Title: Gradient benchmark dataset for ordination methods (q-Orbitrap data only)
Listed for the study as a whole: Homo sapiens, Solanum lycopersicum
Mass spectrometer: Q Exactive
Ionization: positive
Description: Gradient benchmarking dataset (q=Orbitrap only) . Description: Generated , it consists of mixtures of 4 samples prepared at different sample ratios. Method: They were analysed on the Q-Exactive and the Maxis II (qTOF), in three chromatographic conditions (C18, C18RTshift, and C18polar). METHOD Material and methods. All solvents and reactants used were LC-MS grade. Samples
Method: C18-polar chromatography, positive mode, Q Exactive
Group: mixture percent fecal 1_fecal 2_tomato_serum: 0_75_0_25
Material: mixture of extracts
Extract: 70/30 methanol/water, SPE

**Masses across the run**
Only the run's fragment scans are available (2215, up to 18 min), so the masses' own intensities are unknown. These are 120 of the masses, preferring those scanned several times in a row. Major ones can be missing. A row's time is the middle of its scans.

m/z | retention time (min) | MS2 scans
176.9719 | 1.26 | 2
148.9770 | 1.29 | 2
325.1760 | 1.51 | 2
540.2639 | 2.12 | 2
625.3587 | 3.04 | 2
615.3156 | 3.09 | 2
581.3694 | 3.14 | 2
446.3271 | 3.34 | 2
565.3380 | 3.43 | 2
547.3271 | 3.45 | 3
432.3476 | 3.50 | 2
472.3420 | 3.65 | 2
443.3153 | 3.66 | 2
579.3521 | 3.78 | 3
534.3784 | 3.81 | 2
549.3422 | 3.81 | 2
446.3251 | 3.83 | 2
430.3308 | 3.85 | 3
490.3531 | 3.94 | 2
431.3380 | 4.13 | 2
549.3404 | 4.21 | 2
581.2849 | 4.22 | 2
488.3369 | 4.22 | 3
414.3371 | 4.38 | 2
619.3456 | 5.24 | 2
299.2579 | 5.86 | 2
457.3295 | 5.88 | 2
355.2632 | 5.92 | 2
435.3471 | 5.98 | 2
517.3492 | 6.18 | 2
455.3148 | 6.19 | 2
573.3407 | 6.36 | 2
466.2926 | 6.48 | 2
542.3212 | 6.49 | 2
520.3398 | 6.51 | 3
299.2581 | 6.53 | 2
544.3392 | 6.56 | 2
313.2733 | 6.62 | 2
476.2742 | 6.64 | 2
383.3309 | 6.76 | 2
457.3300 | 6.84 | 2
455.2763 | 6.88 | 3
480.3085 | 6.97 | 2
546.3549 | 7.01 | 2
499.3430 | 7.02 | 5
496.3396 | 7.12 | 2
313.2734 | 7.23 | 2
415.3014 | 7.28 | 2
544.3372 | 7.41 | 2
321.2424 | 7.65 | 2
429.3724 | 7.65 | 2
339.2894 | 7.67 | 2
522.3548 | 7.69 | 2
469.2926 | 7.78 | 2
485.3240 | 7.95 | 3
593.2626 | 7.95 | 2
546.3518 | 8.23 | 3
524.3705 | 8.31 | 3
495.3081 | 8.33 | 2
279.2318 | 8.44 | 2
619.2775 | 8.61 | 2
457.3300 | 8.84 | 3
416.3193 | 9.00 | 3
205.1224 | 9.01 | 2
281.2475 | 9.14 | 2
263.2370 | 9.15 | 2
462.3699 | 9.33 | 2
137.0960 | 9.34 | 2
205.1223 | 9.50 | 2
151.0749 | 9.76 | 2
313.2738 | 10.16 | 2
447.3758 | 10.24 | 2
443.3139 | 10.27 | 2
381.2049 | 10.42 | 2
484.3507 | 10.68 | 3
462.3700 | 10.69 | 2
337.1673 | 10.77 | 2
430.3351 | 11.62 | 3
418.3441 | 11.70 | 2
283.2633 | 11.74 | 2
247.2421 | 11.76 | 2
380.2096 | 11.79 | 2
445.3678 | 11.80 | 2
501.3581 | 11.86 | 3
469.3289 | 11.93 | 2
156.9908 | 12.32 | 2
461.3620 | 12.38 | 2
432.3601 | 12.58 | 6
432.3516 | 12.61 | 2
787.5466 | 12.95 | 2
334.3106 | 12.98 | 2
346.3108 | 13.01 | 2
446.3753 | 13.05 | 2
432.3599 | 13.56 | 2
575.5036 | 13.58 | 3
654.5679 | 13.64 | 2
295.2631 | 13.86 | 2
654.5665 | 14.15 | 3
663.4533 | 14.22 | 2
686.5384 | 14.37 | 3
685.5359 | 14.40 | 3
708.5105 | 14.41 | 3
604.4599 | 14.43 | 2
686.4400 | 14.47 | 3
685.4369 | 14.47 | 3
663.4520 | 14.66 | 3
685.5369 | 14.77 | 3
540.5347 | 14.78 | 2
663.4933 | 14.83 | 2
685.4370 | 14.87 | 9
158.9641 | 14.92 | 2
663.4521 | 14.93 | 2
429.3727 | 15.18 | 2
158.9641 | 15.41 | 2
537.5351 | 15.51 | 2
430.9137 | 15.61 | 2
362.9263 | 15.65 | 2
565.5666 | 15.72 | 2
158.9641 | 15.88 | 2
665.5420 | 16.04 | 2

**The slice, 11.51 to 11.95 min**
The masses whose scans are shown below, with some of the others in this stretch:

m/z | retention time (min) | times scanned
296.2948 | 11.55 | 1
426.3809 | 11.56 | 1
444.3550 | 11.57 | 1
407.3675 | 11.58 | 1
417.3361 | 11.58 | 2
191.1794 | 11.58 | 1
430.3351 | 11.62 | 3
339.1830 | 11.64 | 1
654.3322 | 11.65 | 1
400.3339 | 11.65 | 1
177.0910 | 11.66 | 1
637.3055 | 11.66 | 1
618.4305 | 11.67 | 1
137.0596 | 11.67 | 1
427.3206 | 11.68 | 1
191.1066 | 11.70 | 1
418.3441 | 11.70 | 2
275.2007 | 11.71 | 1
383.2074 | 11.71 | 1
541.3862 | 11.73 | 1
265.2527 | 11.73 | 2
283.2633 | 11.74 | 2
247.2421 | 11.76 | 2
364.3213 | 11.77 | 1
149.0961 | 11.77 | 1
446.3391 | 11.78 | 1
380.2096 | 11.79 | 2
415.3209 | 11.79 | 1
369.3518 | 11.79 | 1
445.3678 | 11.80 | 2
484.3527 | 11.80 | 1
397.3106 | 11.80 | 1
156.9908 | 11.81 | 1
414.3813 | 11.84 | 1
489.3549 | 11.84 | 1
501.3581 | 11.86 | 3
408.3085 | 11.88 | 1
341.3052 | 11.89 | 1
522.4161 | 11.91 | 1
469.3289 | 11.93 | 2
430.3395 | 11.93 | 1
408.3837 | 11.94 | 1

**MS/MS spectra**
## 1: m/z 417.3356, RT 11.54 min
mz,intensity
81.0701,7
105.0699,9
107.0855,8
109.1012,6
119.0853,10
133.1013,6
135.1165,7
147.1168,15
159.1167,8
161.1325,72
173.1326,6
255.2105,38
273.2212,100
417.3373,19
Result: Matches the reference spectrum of Tigogenin. Formula C27H44O3, ion [M+H]+, structure CC1CCC2(OC1)OC1CC3C4CCC5CC(O)CCC5(C)C4CCC3(C)C1C2C. (Prenol lipids).
Assigned peaks:
81.0701: C6H9+
105.0699: C8H9+
107.0855: C8H11+
109.1012: C8H13+
119.0853: C9H11+
133.1013: C10H13+
135.1165: C10H15+
147.1168: C11H15+
159.1167: C12H15+
161.1325: C12H17+
173.1326: C13H17+
255.2105: C19H27+
273.2212: C19H29O+
417.3373: C27H45O3+ (precursor)

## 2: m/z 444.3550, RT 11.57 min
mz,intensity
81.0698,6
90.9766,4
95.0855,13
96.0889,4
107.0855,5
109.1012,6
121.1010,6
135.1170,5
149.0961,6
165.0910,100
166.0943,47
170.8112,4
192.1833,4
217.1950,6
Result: Composition C29H47O3+; not identified further. The selected precursor is its M+1 isotope peak.

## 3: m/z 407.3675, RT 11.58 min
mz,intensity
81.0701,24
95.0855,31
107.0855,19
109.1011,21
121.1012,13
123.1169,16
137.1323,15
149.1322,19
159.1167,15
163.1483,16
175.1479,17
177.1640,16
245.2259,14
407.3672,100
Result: Composition C30H47+; not identified further.
Assigned peaks:
81.0701: C6H9+
95.0855: C7H11+
107.0855: C8H11+
109.1011: C8H13+
121.1012: C9H13+
123.1169: C9H15+
137.1323: C10H17+
149.1322: C11H17+
159.1167: C12H15+
163.1483: C12H19+
175.1479: C13H19+
177.1640: C13H21+
245.2259: C18H29+
407.3672: C30H47+ (precursor)

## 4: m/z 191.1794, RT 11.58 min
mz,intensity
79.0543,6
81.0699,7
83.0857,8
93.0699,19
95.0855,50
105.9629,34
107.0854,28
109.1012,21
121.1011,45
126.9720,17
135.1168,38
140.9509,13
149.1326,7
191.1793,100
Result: Composition C14H23+; not identified further.
Assigned peaks:
79.0543: C6H7+
81.0699: C6H9+
83.0857: C6H11+
93.0699: C7H9+ loss of C7H14
95.0855: C7H11+ loss of C7H12
107.0854: C8H11+ loss of C6H12
109.1012: C8H13+ loss of C6H10
121.1011: C9H13+ loss of C5H10
135.1168: C10H15+ loss of C4H8
149.1326: C11H17+ loss of C3H6
191.1793: C14H23+ (precursor)

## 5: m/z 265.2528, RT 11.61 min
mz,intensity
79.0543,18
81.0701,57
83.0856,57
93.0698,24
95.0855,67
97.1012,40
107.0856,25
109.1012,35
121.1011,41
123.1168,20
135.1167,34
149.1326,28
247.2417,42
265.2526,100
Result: Composition C18H33O+; not identified further. Likely class: Fatty Acyls.
Assigned peaks:
79.0543: C6H7+
81.0701: C6H9+
83.0856: C6H11+
93.0698: C7H9+
95.0855: C7H11+
97.1012: C7H13+
107.0856: C8H11+
109.1012: C8H13+
121.1011: C9H13+
123.1168: C9H15+
135.1167: C10H15+
149.1326: C11H17+
247.2417: C18H31+ loss of H2O
265.2526: C18H33O+ (precursor)

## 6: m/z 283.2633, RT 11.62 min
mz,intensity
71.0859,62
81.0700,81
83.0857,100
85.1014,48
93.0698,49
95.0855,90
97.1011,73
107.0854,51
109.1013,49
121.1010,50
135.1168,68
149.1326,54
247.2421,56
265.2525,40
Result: Tentative: FA 18:1 (C18H34O2, [M+H]+). Double-bond position and branching are not determined.
Assigned peaks:
71.0859: C5H11+
81.0700: C6H9+
83.0857: C6H11+
85.1014: C6H13+
93.0698: C7H9+
95.0855: C7H11+
97.1011: C7H13+
107.0854: C8H11+
109.1013: C8H13+
121.1010: C9H13+
135.1168: C10H15+
149.1326: C11H17+
247.2421: C18H31+ loss of 2 H2O
265.2525: C18H33O+ loss of H2O

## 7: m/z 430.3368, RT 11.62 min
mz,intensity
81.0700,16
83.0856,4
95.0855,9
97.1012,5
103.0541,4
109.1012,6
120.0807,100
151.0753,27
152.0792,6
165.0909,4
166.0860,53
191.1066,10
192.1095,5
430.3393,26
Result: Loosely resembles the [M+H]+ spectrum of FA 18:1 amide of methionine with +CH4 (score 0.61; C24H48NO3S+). Low-mass fragments fit 120.0807 C8H10N+, 109.1012 C8H13+, 95.0855 C7H11+, 81.0700 C6H9+. Commonly read as 120.0807 (phenylalanine immonium), though other structures fit.

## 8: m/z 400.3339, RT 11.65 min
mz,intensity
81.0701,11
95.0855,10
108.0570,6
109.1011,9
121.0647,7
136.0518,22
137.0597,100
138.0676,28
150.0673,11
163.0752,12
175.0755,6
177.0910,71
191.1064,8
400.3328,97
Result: Formula only (level 4): ion C27H44O2+; adduct uncertain.
Assigned peaks:
81.0701: C6H9+
95.0855: C7H11+
109.1011: C8H13+
121.0647: C8H9O+
136.0518: C8H8O2+•
137.0597: C8H9O2+
138.0676: C8H10O2+•
150.0673: C9H10O2+•
163.0752: C10H11O2+
175.0755: C11H11O2+
177.0910: C11H13O2+
191.1064: C12H15O2+
400.3328: C27H44O2+ (precursor)

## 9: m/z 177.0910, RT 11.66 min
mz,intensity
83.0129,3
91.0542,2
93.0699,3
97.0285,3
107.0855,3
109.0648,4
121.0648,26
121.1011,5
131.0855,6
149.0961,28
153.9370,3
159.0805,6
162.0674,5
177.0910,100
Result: Composition C11H13O2+; not identified further.
Assigned peaks:
83.0129: C4H3O2+ loss of C7H10
91.0542: C7H7+ loss of C4H6O2
93.0699: C7H9+ loss of C4H4O2
97.0285: C5H5O2+ loss of C6H8
107.0855: C8H11+ loss of C3H2O2
109.0648: C7H9O+ loss of C4H4O
121.0648: C8H9O+ loss of C3H4O
121.1011: C9H13+ loss of C2O2
131.0855: C10H11+ loss of CH2O2
149.0961: C10H13O+ loss of CO
159.0805: C11H11O+ loss of H2O
162.0674: C10H10O2+•
177.0910: C11H13O2+ (precursor)

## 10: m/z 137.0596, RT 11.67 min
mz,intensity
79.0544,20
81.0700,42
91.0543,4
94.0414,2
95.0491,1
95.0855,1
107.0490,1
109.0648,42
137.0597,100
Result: Composition C8H9O2+; not identified further.
Assigned peaks:
79.0544: C6H7+ loss of C2H2O2
81.0700: C6H9+ loss of C2O2
91.0543: C7H7+ loss of CH2O2
109.0648: C7H9O+ loss of CO
137.0597: C8H9O2+ (precursor)

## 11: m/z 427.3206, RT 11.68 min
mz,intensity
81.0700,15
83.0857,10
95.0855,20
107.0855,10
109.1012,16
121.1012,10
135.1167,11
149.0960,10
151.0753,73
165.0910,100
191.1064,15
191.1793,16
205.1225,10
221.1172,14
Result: Composition C28H43O3+; not identified further. Likely class: Prenol lipids.
Assigned peaks:
81.0700: C6H9+
83.0857: C6H11+
95.0855: C7H11+
107.0855: C8H11+
109.1012: C8H13+
121.1012: C9H13+
135.1167: C10H15+
149.0960: C10H13O+
151.0753: C9H11O2+
165.0910: C10H13O2+
191.1064: C12H15O2+
191.1793: C14H23+
205.1225: C13H17O2+
221.1172: C13H17O3+

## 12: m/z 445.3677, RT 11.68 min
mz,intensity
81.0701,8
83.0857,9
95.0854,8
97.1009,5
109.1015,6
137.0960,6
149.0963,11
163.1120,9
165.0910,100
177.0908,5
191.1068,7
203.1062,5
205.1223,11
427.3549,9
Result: Composition C29H49O3+; not identified further. Likely class: Prenol lipids.
Assigned peaks:
81.0701: C6H9+
83.0857: C6H11+
95.0854: C7H11+
97.1009: C7H13+
109.1015: C8H13+
137.0960: C9H13O+
149.0963: C10H13O+
163.1120: C11H15O+
165.0910: C10H13O2+
177.0908: C11H13O2+
191.1068: C12H15O2+
203.1062: C13H15O2+
205.1223: C13H17O2+

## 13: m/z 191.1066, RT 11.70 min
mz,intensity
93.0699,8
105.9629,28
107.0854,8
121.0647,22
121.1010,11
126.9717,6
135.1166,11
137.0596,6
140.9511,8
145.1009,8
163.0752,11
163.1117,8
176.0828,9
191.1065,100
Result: Composition C12H15O2+; not identified further. May be an in-source fragment.
Assigned peaks:
93.0699: C7H9+ loss of C5H6O2
107.0854: C8H11+ loss of C4H4O2
121.0647: C8H9O+ loss of C4H6O
121.1010: C9H13+ loss of C3H2O2
135.1166: C10H15+ loss of C2O2
137.0596: C8H9O2+ loss of C4H6
145.1009: C11H13+ loss of CH2O2
163.0752: C10H11O2+ loss of C2H4
163.1117: C11H15O+ loss of CO
176.0828: C11H12O2+•
191.1065: C12H15O2+ (precursor)

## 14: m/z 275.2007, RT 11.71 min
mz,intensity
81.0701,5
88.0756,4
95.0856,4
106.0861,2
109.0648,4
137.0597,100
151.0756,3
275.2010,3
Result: Composition C18H27O2+; not identified further.
Assigned peaks:
81.0701: C6H9+
137.0597: C8H9O2+
275.2010: C18H27O2+ (precursor)

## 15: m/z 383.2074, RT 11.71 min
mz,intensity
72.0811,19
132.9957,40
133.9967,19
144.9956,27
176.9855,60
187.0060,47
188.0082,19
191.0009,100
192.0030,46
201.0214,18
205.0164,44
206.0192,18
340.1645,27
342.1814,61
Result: Low-mass fragments fit 72.0811 C4H10N+.

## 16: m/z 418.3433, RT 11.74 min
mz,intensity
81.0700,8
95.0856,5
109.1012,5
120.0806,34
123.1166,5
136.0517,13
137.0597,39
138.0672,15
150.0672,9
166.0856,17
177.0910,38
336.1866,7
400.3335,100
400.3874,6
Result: Formula C25H43N3O2 ([M+H]+), rings plus double bonds: 6. No structure assigned.
Assigned peaks:
81.0700: C6H9+
95.0856: C7H11+
109.1012: C8H13+
120.0806: C8H10N+
123.1166: C9H15+
136.0517: C8H8O2+•
137.0597: C8H9O2+
138.0672: C8H10O2+•
166.0856: C9H12NO2+
177.0910: C11H13O2+
400.3335: C25H42N3O+ loss of H2O

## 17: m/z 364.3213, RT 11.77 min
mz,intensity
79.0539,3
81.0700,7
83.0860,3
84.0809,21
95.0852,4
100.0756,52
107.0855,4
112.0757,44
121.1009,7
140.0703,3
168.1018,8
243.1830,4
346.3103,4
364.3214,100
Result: Composition C23H42NO2+; not identified further.
Assigned peaks:
79.0539: C6H7+
81.0700: C6H9+
83.0860: C6H11+
84.0809: C5H10N+
95.0852: C7H11+
100.0756: C5H10NO+
107.0855: C8H11+
112.0757: C6H10NO+
121.1009: C9H13+
140.0703: C7H10NO2+
168.1018: C9H14NO2+
346.3103: C23H40NO+ loss of H2O
364.3214: C23H42NO2+ (precursor)

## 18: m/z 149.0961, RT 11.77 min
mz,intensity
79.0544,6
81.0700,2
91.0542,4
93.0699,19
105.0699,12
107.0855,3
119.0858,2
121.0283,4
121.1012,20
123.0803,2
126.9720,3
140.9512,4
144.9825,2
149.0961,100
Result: C10H13O+; most likely C10H12O as [M+H]+. No structure assigned.
Assigned peaks:
79.0544: C6H7+ loss of C4H6O
81.0700: C6H9+ loss of C4H4O
91.0542: C7H7+ loss of C3H6O
93.0699: C7H9+ loss of C3H4O
105.0699: C8H9+ loss of C2H4O
107.0855: C8H11+ loss of C2H2O
119.0858: C9H11+ loss of CH2O
121.1012: C9H13+ loss of CO
123.0803: C8H11O+ loss of C2H2
149.0961: C10H13O+ (precursor)
Chance of each structure for C10H12O [M+H]+:
Mesitaldehyde, Cc1cc(C)c(C=O)c(C)c1 (5%)
Cuminaldehyde, CC(C)c1ccc(C=O)cc1 (3%)
2,4,5-trimethylbenzaldehyde, Cc1cc(C)c(C=O)cc1C (3%)
none of these (89%)

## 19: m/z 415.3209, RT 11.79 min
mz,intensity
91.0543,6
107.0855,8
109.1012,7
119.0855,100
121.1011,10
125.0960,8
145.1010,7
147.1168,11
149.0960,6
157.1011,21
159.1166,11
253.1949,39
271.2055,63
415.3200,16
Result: C27H43O3+; most likely C27H42O3 as [M+H]+. No structure assigned.
Assigned peaks:
91.0543: C7H7+
107.0855: C8H11+
109.1012: C8H13+
119.0855: C9H11+
121.1011: C9H13+
125.0960: C8H13O+
145.1010: C11H13+
147.1168: C11H15+
149.0960: C10H13O+
157.1011: C12H13+
159.1166: C12H15+
253.1949: C19H25+
271.2055: C19H27O+
415.3200: C27H43O3+ (precursor)
Chance of each structure for C27H42O3 [M+H]+:
Smilagenone, CC1CCC2(OC1)OC1CC3C4CCC5CC(=O)CCC5(C)C4CCC3(C)C1C2C (14%)
CC1CCC2(OC1)OC1C(=O)C3C4CCC5CCCCC5(C)C4CCC3(C)C1C2C (6%)
CC1CCC2(OC1)OC1CC3C4CC(O)C5CC=CCC5(C)C4CCC3(C)C1C2C (4%)
CC1CCC2(OC1)OC1CC3C4CCC5CCCCC5(C)C4C(=O)CC3(C)C1C2C (4%)
none of these (72%)

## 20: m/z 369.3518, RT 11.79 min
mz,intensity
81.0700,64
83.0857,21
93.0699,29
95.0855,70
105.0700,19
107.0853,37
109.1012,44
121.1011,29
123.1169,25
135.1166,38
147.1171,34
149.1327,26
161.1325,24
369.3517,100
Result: Composition C27H45+; not identified further. Likely class: Steroids and steroid derivatives.
Assigned peaks:
81.0700: C6H9+
83.0857: C6H11+
93.0699: C7H9+
95.0855: C7H11+
105.0700: C8H9+
107.0853: C8H11+
109.1012: C8H13+
121.1011: C9H13+
123.1169: C9H15+
135.1166: C10H15+
147.1171: C11H15+
149.1327: C11H17+
161.1325: C12H17+
369.3517: C27H45+ (precursor)

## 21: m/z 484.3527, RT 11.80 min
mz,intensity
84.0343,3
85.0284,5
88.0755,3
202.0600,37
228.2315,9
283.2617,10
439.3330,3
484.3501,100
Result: Low-mass fragments fit 88.0755 C4H10NO+, 85.0284 C4H5O2+.

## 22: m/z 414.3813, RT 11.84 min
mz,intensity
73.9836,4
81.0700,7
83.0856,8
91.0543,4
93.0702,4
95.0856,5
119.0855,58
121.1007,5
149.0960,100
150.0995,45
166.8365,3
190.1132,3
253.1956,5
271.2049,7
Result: Low-mass fragments fit 149.0960 C10H13O+, 121.1007 C9H13+, 119.0855 C9H11+, 83.0856 C6H11+, 81.0700 C6H9+.

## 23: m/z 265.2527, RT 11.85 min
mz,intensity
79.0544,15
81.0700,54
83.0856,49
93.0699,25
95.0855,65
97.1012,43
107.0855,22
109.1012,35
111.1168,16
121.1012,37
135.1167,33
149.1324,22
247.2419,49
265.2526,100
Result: This mass peaks at the same time as that of scan 6, and the two masses fit one molecule, C18H34O2, as [M+H]+ there and [M+H-H2O]+ here. So this ion is probably C18H33O+.
Assigned peaks:
79.0544: C6H7+
81.0700: C6H9+
83.0856: C6H11+
93.0699: C7H9+
95.0855: C7H11+
97.1012: C7H13+
107.0855: C8H11+
109.1012: C8H13+
111.1168: C8H15+
121.1012: C9H13+
135.1167: C10H15+
149.1324: C11H17+
247.2419: C18H31+ loss of H2O
265.2526: C18H33O+ (precursor)

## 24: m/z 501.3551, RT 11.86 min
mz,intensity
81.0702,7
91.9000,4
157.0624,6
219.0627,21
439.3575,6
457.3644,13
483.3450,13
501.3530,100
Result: C29H50NaO5+; most likely C29H50O5 as [M+Na]+. No structure assigned.
Assigned peaks:
81.0702: C6H9+
157.0624: C9H10NaO+
219.0627: C10H12NaO4+
457.3644: C28H50NaO3+ loss of CO2
483.3450: C29H48NaO4+ loss of H2O
501.3530: C29H50NaO5+ (precursor)

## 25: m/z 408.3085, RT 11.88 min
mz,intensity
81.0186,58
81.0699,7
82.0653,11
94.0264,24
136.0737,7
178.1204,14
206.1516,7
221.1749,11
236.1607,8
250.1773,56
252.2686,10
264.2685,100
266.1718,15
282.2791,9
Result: Low-mass fragments fit 82.0653 C5H8N+, 81.0699 C6H9+.

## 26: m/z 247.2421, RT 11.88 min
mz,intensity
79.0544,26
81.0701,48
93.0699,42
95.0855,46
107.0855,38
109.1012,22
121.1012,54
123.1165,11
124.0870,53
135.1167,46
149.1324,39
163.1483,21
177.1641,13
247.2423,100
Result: This mass peaks at the same time as that of scan 6, and together they fit one molecule, C18H34O2, as [M+H]+ there and [M+H-2H2O]+ here. So this ion is probably C18H31+.
Assigned peaks:
79.0544: C6H7+
81.0701: C6H9+
93.0699: C7H9+
95.0855: C7H11+
107.0855: C8H11+
109.1012: C8H13+
121.1012: C9H13+
123.1165: C9H15+
135.1167: C10H15+
149.1324: C11H17+ loss of C7H14
163.1483: C12H19+ loss of C6H12
177.1641: C13H21+ loss of C5H10
247.2423: C18H31+ (precursor)

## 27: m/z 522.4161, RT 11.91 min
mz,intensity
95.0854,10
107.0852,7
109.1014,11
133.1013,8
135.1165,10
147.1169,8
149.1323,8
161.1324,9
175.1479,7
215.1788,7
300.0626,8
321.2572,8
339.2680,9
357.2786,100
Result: Low-mass fragments fit 161.1324 C12H17+, 149.1323 C11H17+, 147.1169 C11H15+, 135.1165 C10H15+, 133.1013 C10H13+, 109.1014 C8H13+, 107.0852 C8H11+, 95.0854 C7H11+.

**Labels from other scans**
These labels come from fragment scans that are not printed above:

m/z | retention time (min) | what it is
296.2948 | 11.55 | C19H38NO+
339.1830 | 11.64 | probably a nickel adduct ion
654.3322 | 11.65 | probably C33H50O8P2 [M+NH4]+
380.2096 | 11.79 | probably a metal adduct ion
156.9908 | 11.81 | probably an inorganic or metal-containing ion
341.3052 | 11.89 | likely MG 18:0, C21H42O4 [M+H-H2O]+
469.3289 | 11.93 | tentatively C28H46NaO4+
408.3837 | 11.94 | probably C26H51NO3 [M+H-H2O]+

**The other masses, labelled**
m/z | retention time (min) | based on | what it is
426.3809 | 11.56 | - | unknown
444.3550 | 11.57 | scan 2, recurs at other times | perhaps an isotope peak of C29H47O3+ (perhaps background, or a peak's tail)
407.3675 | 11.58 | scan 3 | C30H47+
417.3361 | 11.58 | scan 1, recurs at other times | putatively Tigogenin, C27H44O3 [M+H]+ (perhaps background, or a peak's tail)
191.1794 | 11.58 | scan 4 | C14H23+
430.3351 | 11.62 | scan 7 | unknown
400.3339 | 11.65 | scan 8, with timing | C27H44O2+, though it may just be [M+H-H2O]+ of the molecule that gives 418.3441 (C25H43N3O2)
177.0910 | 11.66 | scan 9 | C11H13O2+
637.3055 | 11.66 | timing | probably [M+H]+ of the molecule that gives 654.3322 (C33H50O8P2)
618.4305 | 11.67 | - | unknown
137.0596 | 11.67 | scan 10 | C8H9O2+
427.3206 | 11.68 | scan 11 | C28H43O3+
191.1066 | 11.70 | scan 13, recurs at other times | C12H15O2+ (perhaps background, or a peak's tail)
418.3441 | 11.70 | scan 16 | probably C25H43N3O2 [M+H]+
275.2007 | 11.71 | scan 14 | C18H27O2+
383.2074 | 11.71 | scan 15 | unknown
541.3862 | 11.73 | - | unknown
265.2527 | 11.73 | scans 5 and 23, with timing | probably [M+H-H2O]+ of the molecule that gives 283.2633 (tentatively FA 18:1 or an isomer)
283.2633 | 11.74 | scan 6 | tentatively FA 18:1 or an isomer, C18H34O2 [M+H]+
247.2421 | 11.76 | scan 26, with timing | probably [M+H-2H2O]+ of the molecule that gives 283.2633 (tentatively FA 18:1 or an isomer)
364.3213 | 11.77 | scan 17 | C23H42NO2+
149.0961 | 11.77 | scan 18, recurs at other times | probably C10H12O [M+H]+ (perhaps background, or a peak's tail)
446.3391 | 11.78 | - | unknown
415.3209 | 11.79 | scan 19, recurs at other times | probably C27H42O3 [M+H]+ (perhaps background, or a peak's tail)
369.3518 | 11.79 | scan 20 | C27H45+
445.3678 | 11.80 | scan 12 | C29H49O3+
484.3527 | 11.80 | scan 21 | unknown
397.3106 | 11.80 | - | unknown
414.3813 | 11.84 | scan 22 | unknown
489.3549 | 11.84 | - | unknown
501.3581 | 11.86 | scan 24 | probably C29H50O5 [M+Na]+
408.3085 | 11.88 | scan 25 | unknown
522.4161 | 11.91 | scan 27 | unknown
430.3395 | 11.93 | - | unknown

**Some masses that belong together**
- At 11.65 min, 2 masses probably come from one molecule, C33H50O8P2: 654.3322 [M+NH4]+ and 637.3055 [M+H]+.
- At 11.74 min, 3 masses probably come from one molecule, tentatively FA 18:1 or an isomer (C18H34O2): 283.2633 [M+H]+, 265.2527 [M+H-H2O]+ and 247.2421 [M+H-2H2O]+.